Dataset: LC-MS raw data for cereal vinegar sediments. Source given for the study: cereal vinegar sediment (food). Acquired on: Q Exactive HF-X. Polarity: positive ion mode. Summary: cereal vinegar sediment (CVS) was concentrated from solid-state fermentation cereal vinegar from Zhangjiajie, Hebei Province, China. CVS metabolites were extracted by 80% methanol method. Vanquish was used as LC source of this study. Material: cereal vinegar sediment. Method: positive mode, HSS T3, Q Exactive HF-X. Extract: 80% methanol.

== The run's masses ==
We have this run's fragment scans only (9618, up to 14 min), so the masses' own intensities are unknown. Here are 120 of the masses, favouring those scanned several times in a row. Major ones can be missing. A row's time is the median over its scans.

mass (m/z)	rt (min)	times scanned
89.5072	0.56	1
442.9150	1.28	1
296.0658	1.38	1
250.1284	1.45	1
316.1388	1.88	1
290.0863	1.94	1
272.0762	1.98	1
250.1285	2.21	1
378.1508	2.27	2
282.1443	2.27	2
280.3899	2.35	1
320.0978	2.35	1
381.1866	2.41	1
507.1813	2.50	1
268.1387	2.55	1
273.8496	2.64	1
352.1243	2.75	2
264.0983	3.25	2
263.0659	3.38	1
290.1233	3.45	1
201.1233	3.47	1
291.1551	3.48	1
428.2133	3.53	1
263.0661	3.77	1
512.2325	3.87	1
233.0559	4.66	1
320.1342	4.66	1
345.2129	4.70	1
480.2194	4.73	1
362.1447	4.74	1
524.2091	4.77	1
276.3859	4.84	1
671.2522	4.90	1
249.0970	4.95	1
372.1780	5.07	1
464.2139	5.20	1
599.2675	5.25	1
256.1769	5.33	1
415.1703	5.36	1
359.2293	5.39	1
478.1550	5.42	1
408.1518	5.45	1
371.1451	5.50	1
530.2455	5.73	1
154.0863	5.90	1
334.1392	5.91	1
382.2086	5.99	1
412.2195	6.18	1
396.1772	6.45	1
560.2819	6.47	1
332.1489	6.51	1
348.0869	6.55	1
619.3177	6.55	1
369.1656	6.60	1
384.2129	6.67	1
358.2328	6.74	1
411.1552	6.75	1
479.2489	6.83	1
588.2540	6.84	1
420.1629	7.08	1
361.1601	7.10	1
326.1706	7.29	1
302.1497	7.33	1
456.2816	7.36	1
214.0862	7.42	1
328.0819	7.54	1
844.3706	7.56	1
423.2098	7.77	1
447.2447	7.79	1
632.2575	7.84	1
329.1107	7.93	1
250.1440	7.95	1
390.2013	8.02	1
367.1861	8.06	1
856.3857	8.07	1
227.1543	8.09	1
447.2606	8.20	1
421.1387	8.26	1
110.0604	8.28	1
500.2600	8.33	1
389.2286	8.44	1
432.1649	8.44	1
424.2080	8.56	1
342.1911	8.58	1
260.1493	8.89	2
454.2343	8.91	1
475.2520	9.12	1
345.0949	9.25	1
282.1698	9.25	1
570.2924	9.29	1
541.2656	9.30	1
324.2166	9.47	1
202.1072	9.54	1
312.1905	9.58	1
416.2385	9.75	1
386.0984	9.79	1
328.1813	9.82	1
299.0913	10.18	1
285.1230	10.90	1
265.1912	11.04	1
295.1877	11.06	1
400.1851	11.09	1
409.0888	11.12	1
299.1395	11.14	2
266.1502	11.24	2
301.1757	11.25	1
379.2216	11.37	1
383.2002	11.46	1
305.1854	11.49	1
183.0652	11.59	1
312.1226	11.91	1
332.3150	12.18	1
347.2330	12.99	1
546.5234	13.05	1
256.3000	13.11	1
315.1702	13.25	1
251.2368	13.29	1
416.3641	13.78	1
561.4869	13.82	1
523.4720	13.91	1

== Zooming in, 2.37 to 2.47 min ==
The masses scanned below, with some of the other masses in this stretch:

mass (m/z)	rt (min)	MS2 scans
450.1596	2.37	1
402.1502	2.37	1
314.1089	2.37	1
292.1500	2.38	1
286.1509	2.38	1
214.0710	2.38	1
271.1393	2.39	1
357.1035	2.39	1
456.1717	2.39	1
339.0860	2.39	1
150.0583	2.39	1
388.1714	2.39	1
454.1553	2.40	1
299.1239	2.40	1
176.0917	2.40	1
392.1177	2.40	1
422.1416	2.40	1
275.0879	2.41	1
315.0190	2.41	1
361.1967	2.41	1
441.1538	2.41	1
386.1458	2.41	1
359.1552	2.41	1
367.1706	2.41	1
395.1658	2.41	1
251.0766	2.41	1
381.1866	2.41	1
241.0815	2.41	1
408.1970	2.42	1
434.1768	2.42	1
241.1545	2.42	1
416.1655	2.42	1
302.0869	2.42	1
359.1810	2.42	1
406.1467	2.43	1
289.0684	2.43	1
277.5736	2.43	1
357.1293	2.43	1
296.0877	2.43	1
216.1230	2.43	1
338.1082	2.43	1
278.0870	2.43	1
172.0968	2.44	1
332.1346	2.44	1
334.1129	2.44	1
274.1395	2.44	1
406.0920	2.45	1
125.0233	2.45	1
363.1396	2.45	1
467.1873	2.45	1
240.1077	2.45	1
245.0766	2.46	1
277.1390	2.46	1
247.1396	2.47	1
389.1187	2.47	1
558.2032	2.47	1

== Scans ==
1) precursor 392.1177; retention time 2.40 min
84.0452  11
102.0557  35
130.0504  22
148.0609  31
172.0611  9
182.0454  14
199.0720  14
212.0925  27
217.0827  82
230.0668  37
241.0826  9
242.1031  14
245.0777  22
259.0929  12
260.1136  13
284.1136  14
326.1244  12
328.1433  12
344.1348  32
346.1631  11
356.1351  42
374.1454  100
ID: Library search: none. No confident formula. Neutral losses: C6H10O5 to 230.0668. Low-mass fragments fit 130.0504 C5H8NO3+, 102.0557 C4H8NO2+, 84.0452 C4H6NO+.

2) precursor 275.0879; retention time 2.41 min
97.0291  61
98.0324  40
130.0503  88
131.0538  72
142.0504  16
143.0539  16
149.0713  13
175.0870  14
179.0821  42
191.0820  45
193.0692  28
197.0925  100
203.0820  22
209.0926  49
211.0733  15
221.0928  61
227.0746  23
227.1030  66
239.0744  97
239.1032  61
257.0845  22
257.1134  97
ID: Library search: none. No confident formula. Neutral losses: CH2O2 + H2O to 211.0733. Low-mass fragments fit 142.0504 C6H8NO3+, 130.0503 C5H8NO3+, 97.0291 C5H5O2+.

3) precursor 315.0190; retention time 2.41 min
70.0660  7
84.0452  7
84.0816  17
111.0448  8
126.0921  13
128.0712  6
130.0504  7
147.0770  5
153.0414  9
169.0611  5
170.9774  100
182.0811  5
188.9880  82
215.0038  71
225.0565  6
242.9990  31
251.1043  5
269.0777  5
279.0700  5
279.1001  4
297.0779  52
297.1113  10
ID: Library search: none. No confident formula. Low-mass fragments fit 111.0448 C6H7O2+, 84.0816 C5H10N+, 84.0452 C4H6NO+, 70.0660 C4H8N+. Commonly read as 84.0816 (lysine or pipecolate immonium), though other structures fit.

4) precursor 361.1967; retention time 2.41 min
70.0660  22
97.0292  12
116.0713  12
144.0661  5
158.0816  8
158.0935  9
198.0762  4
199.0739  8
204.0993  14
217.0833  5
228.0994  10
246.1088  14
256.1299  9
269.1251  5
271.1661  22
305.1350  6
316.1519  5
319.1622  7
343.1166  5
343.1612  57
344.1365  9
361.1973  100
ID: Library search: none. No confident formula. Neutral losses: C4H8 to 305.1350. Low-mass fragments fit 158.0935 C6H12N3O2+, 158.0816 C7H12NO3+, 144.0661 C6H10NO3+, 116.0713 C5H10NO2+, 97.0292 C5H5O2+, 70.0660 C4H8N+. Commonly read as 70.0660 (proline immonium), though other structures fit.

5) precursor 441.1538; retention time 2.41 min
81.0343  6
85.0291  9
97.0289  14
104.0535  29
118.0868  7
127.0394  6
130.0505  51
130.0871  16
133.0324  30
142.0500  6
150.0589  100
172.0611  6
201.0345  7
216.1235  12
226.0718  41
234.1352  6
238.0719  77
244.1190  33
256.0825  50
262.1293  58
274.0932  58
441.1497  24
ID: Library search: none. Tentative formulas, best first: C16H29N2O10S+, score 0.13. Low-mass fragments fit 142.0500 C6H8NO3+, 130.0871 C6H12NO2+, 130.0505 C5H8NO3+, 127.0394 C6H7O3+, 118.0868 C5H12NO2+, 97.0289 C5H5O2+, 85.0291 C4H5O2+, 81.0343 C5H5O+.

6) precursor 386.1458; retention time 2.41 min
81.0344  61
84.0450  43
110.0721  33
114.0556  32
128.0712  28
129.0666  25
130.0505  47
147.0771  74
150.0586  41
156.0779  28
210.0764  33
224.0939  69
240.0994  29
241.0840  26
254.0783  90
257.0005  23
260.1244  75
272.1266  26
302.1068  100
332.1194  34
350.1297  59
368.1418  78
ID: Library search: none. No confident formula. Neutral losses: C6H10O5 to 224.0939. Low-mass fragments fit 147.0771 C5H11N2O3+, 130.0505 C5H8NO3+, 129.0666 C5H9N2O2+, 128.0712 C6H10NO2+, 114.0556 C5H8NO2+, 110.0721 C5H8N3+, 84.0450 C4H6NO+, 81.0344 C5H5O+. Commonly read as 110.0721 (histidine immonium), 84.0450 (glutamate or glutamine fragment), though other structures fit.

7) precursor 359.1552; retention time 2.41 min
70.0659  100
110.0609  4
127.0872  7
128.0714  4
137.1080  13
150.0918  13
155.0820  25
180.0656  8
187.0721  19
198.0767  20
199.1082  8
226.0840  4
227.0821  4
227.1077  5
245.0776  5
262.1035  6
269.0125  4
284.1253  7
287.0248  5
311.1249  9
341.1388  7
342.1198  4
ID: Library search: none. No confident formula. Low-mass fragments fit 155.0820 C7H11N2O2+, 150.0918 C9H12NO+, 137.1080 C8H13N2+, 127.0872 C6H11N2O+, 70.0659 C4H8N+. Commonly read as 70.0659 (proline immonium), though other structures fit.

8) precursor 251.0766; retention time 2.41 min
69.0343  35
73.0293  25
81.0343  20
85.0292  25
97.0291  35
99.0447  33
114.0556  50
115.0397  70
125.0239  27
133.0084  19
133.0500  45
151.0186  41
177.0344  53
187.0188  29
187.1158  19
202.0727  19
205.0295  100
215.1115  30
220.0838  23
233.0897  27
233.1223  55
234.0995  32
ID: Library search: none. No confident formula. Low-mass fragments fit 115.0397 C5H7O3+, 114.0556 C5H8NO2+, 99.0447 C5H7O2+, 97.0291 C5H5O2+, 85.0292 C4H5O2+, 81.0343 C5H5O+, 73.0293 C3H5O2+, 69.0343 C4H5O+.

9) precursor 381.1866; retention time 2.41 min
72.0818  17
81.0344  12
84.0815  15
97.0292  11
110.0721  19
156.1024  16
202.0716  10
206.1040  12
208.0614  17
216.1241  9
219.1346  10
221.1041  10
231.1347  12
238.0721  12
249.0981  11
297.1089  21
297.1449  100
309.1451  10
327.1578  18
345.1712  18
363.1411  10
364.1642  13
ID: C15H29N2O9+; most likely C15H28N2O9 as [M+H]+. No structure assigned. A better scan would help confirm this. Confidence 0.77.
Assigned peaks: 72.0818 C4H10N+; 81.0344 C5H5O+; 84.0815 C5H10N+; 97.0292 C5H5O2+; 156.1024 C8H14NO2+; 202.0716 C8H12NO5+ loss of C7H17NO4; 206.1040 C8H16NO5+ loss of C7H13NO4; 208.0614 C10H10NO4+; 216.1241 C10H18NO4+ loss of C5H11NO5; 219.1346 C9H19N2O4+ loss of C6H10O5; 231.1347 C10H19N2O4+ loss of C5H10O5; 249.0981 C10H17O7+ loss of C5H12N2O2; 297.1089 C13H17N2O6+; 297.1449 C14H21N2O5+; 309.1451 C15H21N2O5+; 327.1578 C15H23N2O6+ loss of 3 H2O

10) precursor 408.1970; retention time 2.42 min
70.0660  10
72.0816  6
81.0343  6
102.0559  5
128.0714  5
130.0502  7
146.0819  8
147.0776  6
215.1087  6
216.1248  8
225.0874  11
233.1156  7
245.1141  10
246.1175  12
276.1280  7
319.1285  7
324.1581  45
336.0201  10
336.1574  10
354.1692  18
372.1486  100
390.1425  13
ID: Ion formula probably C16H30N3O9+. Another ion of the same compound would help confirm this. Some main peaks are unassigned, so the spectrum may be mixed.

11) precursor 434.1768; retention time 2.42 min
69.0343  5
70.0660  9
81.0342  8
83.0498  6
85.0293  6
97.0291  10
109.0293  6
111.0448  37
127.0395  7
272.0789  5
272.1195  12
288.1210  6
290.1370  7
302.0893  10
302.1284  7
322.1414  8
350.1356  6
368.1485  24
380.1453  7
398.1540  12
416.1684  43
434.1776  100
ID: Ion formula probably C17H28N3O10+. Confidence 0.72.
Assigned peaks: 69.0343 C4H5O+; 70.0660 C4H8N+; 81.0342 C5H5O+; 83.0498 C5H7O+; 85.0293 C4H5O2+; 97.0291 C5H5O2+; 109.0293 C6H5O2+; 111.0448 C6H7O2+; 127.0395 C6H7O3+; 288.1210 C11H18N3O6+ loss of C6H10O4; 290.1370 C11H20N3O6+ loss of C6H8O4; 302.0893 C12H16NO8+ loss of C5H12N2O2; 302.1284 C16H18N2O4+•; 322.1414 C15H20N3O5+; 350.1356 C16H20N3O6+; 380.1453 C14H24N2O10+•; 416.1684 C17H26N3O9+ loss of H2O; 434.1776 C17H28N3O10+ precursor

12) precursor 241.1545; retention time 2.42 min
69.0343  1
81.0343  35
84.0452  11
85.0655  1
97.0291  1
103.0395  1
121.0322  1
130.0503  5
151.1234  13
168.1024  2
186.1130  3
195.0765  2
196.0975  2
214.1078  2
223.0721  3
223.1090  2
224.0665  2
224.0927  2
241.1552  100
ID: Ion formula probably C12H21N2O3+. Confidence 0.52.
Assigned peaks: 81.0343 C5H5O+ loss of C7H16N2O2; 84.0452 C4H6NO+ loss of C8H15NO2; 97.0291 C5H5O2+ loss of C7H16N2O; 103.0395 C4H7O3+ loss of C8H14N2; 130.0503 C5H8NO3+ loss of C7H13N; 151.1234 C9H15N2+ loss of C3H6O3; 168.1024 C9H14NO2+ loss of C3H7NO; 186.1130 C9H16NO3+ loss of C3H5N; 196.0975 C10H14NO3+ loss of C2H7N; 241.1552 C12H21N2O3+ precursor

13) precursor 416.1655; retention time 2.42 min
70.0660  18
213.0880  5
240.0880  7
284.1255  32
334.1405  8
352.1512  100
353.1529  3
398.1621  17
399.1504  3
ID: Ion formula probably C17H26N3O9+. Another ion of the same compound would help confirm this. Confidence 0.67.
Assigned peaks: 70.0660 C4H8N+; 213.0880 C9H13N2O4+; 240.0880 C11H14NO5+ loss of C6H12N2O4; 284.1255 C12H18N3O5+ loss of C5H8O4; 334.1405 C16H20N3O5+; 352.1512 C16H22N3O6+ loss of CH2O2 + H2O

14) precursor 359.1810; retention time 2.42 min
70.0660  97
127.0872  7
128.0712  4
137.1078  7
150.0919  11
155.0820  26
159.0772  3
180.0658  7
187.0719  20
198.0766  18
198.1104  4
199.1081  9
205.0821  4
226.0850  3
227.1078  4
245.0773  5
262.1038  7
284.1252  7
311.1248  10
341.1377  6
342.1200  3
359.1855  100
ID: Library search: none. Tentative formulas, best first: C16H27N2O7+, score 0.48. Low-mass fragments fit 155.0820 C7H11N2O2+, 150.0919 C9H12NO+, 137.1078 C8H13N2+, 127.0872 C6H11N2O+, 70.0660 C4H8N+. Commonly read as 70.0660 (proline immonium), though other structures fit.

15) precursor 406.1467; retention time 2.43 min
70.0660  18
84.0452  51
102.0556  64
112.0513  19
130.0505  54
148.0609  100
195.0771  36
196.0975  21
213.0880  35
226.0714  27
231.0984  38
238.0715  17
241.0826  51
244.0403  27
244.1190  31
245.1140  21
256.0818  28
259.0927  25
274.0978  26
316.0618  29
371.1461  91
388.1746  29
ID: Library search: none. No confident formula. Low-mass fragments fit 130.0505 C5H8NO3+, 112.0513 C4H6N3O+, 102.0556 C4H8NO2+, 84.0452 C4H6NO+, 70.0660 C4H8N+. Commonly read as 84.0452 (glutamate or glutamine fragment), 70.0660 (proline immonium), though other structures fit.

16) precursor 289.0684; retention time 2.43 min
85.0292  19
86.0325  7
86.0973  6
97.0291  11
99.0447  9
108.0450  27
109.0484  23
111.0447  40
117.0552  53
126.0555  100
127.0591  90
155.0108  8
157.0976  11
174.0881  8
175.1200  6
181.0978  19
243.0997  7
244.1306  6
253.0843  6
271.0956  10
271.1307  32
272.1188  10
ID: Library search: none. No confident formula. Low-mass fragments fit 157.0976 C7H13N2O2+, 126.0555 C6H8NO2+, 117.0552 C5H9O3+, 111.0447 C6H7O2+, 108.0450 C6H6NO+, 99.0447 C5H7O2+, 97.0291 C5H5O2+, 86.0973 C5H12N+, 85.0292 C4H5O2+.

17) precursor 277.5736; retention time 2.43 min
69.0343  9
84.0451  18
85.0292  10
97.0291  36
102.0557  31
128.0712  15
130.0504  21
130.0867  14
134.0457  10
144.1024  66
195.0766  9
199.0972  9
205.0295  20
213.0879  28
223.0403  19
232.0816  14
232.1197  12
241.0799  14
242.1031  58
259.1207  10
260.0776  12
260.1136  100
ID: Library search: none. No confident formula. Low-mass fragments fit 69.0343 C4H5O+.

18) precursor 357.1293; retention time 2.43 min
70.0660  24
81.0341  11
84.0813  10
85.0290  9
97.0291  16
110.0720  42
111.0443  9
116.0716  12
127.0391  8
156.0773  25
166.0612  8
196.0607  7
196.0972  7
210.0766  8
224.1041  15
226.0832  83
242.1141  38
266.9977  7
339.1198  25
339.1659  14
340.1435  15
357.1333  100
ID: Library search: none. No confident formula. Neutral losses: H2O to 339.1198. Low-mass fragments fit 156.0773 C6H10N3O2+, 116.0716 C5H10NO2+, 111.0443 C6H7O2+, 110.0720 C5H8N3+, 97.0291 C5H5O2+, 85.0290 C4H5O2+, 84.0813 C5H10N+, 81.0341 C5H5O+, 70.0660 C4H8N+. Commonly read as 110.0720 (histidine immonium), 70.0660 (proline immonium), though other structures fit.

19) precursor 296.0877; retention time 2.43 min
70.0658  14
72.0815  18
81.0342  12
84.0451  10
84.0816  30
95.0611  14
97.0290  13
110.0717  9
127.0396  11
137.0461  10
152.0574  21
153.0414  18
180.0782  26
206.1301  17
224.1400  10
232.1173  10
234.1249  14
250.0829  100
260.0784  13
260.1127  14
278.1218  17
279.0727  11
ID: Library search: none. Tentative formulas, best first: C12H14N3O6+, score 0.91. Top candidate: [M+H]+ of C12H13N3O6. If C12H14N3O6+: fragment formulas: 250.0829 C11H12N3O4+, 180.0782 C8H10N3O2+, 127.0396 C6H7O3+, 110.0717 C5H8N3+, 97.0290 C5H5O2+, 95.0611 C5H7N2+, 84.0816 C5H10N+, 84.0451 C4H6NO+, 81.0342 C5H5O+, 72.0815 C4H10N+, 70.0658 C4H8N+. Neutral losses: CH2O2 to 250.0829.

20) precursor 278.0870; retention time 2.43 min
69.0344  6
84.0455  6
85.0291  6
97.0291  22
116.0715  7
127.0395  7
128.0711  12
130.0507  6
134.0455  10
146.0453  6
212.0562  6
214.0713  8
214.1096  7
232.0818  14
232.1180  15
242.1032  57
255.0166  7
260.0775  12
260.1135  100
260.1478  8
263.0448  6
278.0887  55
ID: Ion formula probably C10H16NO8+. Some main peaks are unassigned, so the spectrum may be mixed.

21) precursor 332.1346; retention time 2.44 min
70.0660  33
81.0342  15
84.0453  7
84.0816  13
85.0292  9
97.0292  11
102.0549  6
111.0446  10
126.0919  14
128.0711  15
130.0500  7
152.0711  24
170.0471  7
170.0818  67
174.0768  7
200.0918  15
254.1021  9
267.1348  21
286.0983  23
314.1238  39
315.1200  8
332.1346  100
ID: C14H22NO8+; most likely C14H21NO8 as [M+H]+. No structure assigned. Confidence 0.85.
Assigned peaks: 70.0660 C4H8N+; 81.0342 C5H5O+; 84.0453 C4H6NO+; 84.0816 C5H10N+; 85.0292 C4H5O2+; 97.0292 C5H5O2+; 102.0549 C4H8NO2+; 111.0446 C6H7O2+; 126.0919 C7H12NO+; 128.0711 C6H10NO2+; 130.0500 C5H8NO3+; 152.0711 C8H10NO2+ loss of C6H12O6; 170.0818 C8H12NO3+ loss of C6H10O5; 174.0768 C7H12NO4+ loss of C7H10O4; 200.0918 C9H14NO4+ loss of C5H8O4; 314.1238 C14H20NO7+ loss of H2O; 332.1346 C14H22NO8+ precursor

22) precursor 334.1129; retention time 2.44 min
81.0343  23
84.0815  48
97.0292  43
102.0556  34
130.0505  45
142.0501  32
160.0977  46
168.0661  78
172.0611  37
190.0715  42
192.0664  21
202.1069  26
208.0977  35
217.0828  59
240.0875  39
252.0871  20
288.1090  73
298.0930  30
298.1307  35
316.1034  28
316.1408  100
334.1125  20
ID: Composition C13H20NO9+; not identified further. Confidence 0.97.
Assigned peaks: 81.0343 C5H5O+; 84.0815 C5H10N+; 97.0292 C5H5O2+; 102.0556 C4H8NO2+; 130.0505 C5H8NO3+; 142.0501 C6H8NO3+ loss of C7H12O6; 160.0977 C7H14NO3+ loss of C6H6O6; 168.0661 C8H10NO3+ loss of C5H10O6; 172.0611 C7H10NO4+ loss of C6H10O5; 190.0715 C7H12NO5+ loss of C6H8O4; 192.0664 C10H10NO3+; 208.0977 C11H14NO3+ loss of C2H6O6; 240.0875 C11H14NO5+ loss of C2H6O4; 252.0871 C12H14NO5+; 288.1090 C12H18NO7+ loss of CH2O2; 298.0930 C13H16NO7+ loss of 2 H2O; 316.1034 C13H18NO8+ loss of H2O; 334.1125 C13H20NO9+ precursor

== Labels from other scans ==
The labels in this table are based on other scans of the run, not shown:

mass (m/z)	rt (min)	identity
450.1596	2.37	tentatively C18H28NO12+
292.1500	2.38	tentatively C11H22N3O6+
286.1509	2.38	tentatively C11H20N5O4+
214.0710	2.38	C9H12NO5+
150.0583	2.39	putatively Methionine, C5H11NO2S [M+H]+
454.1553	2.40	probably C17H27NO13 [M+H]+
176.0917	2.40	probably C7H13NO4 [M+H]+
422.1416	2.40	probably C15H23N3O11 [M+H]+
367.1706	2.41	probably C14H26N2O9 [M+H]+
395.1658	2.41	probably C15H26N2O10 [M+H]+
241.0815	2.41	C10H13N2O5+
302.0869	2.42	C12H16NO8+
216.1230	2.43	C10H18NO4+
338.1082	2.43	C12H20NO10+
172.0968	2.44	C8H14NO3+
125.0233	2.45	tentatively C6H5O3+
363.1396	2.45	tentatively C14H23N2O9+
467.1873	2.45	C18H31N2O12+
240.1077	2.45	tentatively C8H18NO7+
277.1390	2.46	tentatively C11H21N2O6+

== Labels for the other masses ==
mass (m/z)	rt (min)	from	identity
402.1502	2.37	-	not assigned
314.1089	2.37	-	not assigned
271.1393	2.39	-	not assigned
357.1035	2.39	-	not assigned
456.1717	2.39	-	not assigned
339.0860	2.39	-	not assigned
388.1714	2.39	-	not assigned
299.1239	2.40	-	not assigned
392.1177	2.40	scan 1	not assigned
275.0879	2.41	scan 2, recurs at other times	not assigned (perhaps background, or a peak's tail)
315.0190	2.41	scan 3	not assigned
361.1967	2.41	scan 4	not assigned
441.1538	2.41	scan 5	not assigned
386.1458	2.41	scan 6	not assigned
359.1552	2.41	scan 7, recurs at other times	not assigned (perhaps background, or a peak's tail)
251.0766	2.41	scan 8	not assigned
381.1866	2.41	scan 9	probably C15H28N2O9 [M+H]+
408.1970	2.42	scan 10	tentatively C16H30N3O9+ (the spectrum may be mixed)
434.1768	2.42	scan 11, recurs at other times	tentatively C17H28N3O10+ (perhaps background, or a peak's tail)
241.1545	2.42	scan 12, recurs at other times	tentatively C12H21N2O3+ (perhaps background, or a peak's tail)
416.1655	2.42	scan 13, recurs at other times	tentatively C17H26N3O9+ (perhaps background, or a peak's tail)
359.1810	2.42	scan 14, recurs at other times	not assigned (perhaps background, or a peak's tail)
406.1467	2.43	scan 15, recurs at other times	not assigned (perhaps background, or a peak's tail)
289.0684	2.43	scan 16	not assigned
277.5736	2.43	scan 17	not assigned
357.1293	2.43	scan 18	not assigned
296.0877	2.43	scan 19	not assigned
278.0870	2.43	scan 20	tentatively C10H16NO8+ (the spectrum may be mixed)
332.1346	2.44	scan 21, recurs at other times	probably C14H21NO8 [M+H]+ (perhaps background, or a peak's tail)
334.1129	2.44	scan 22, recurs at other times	C13H20NO9+ (perhaps background, or a peak's tail)
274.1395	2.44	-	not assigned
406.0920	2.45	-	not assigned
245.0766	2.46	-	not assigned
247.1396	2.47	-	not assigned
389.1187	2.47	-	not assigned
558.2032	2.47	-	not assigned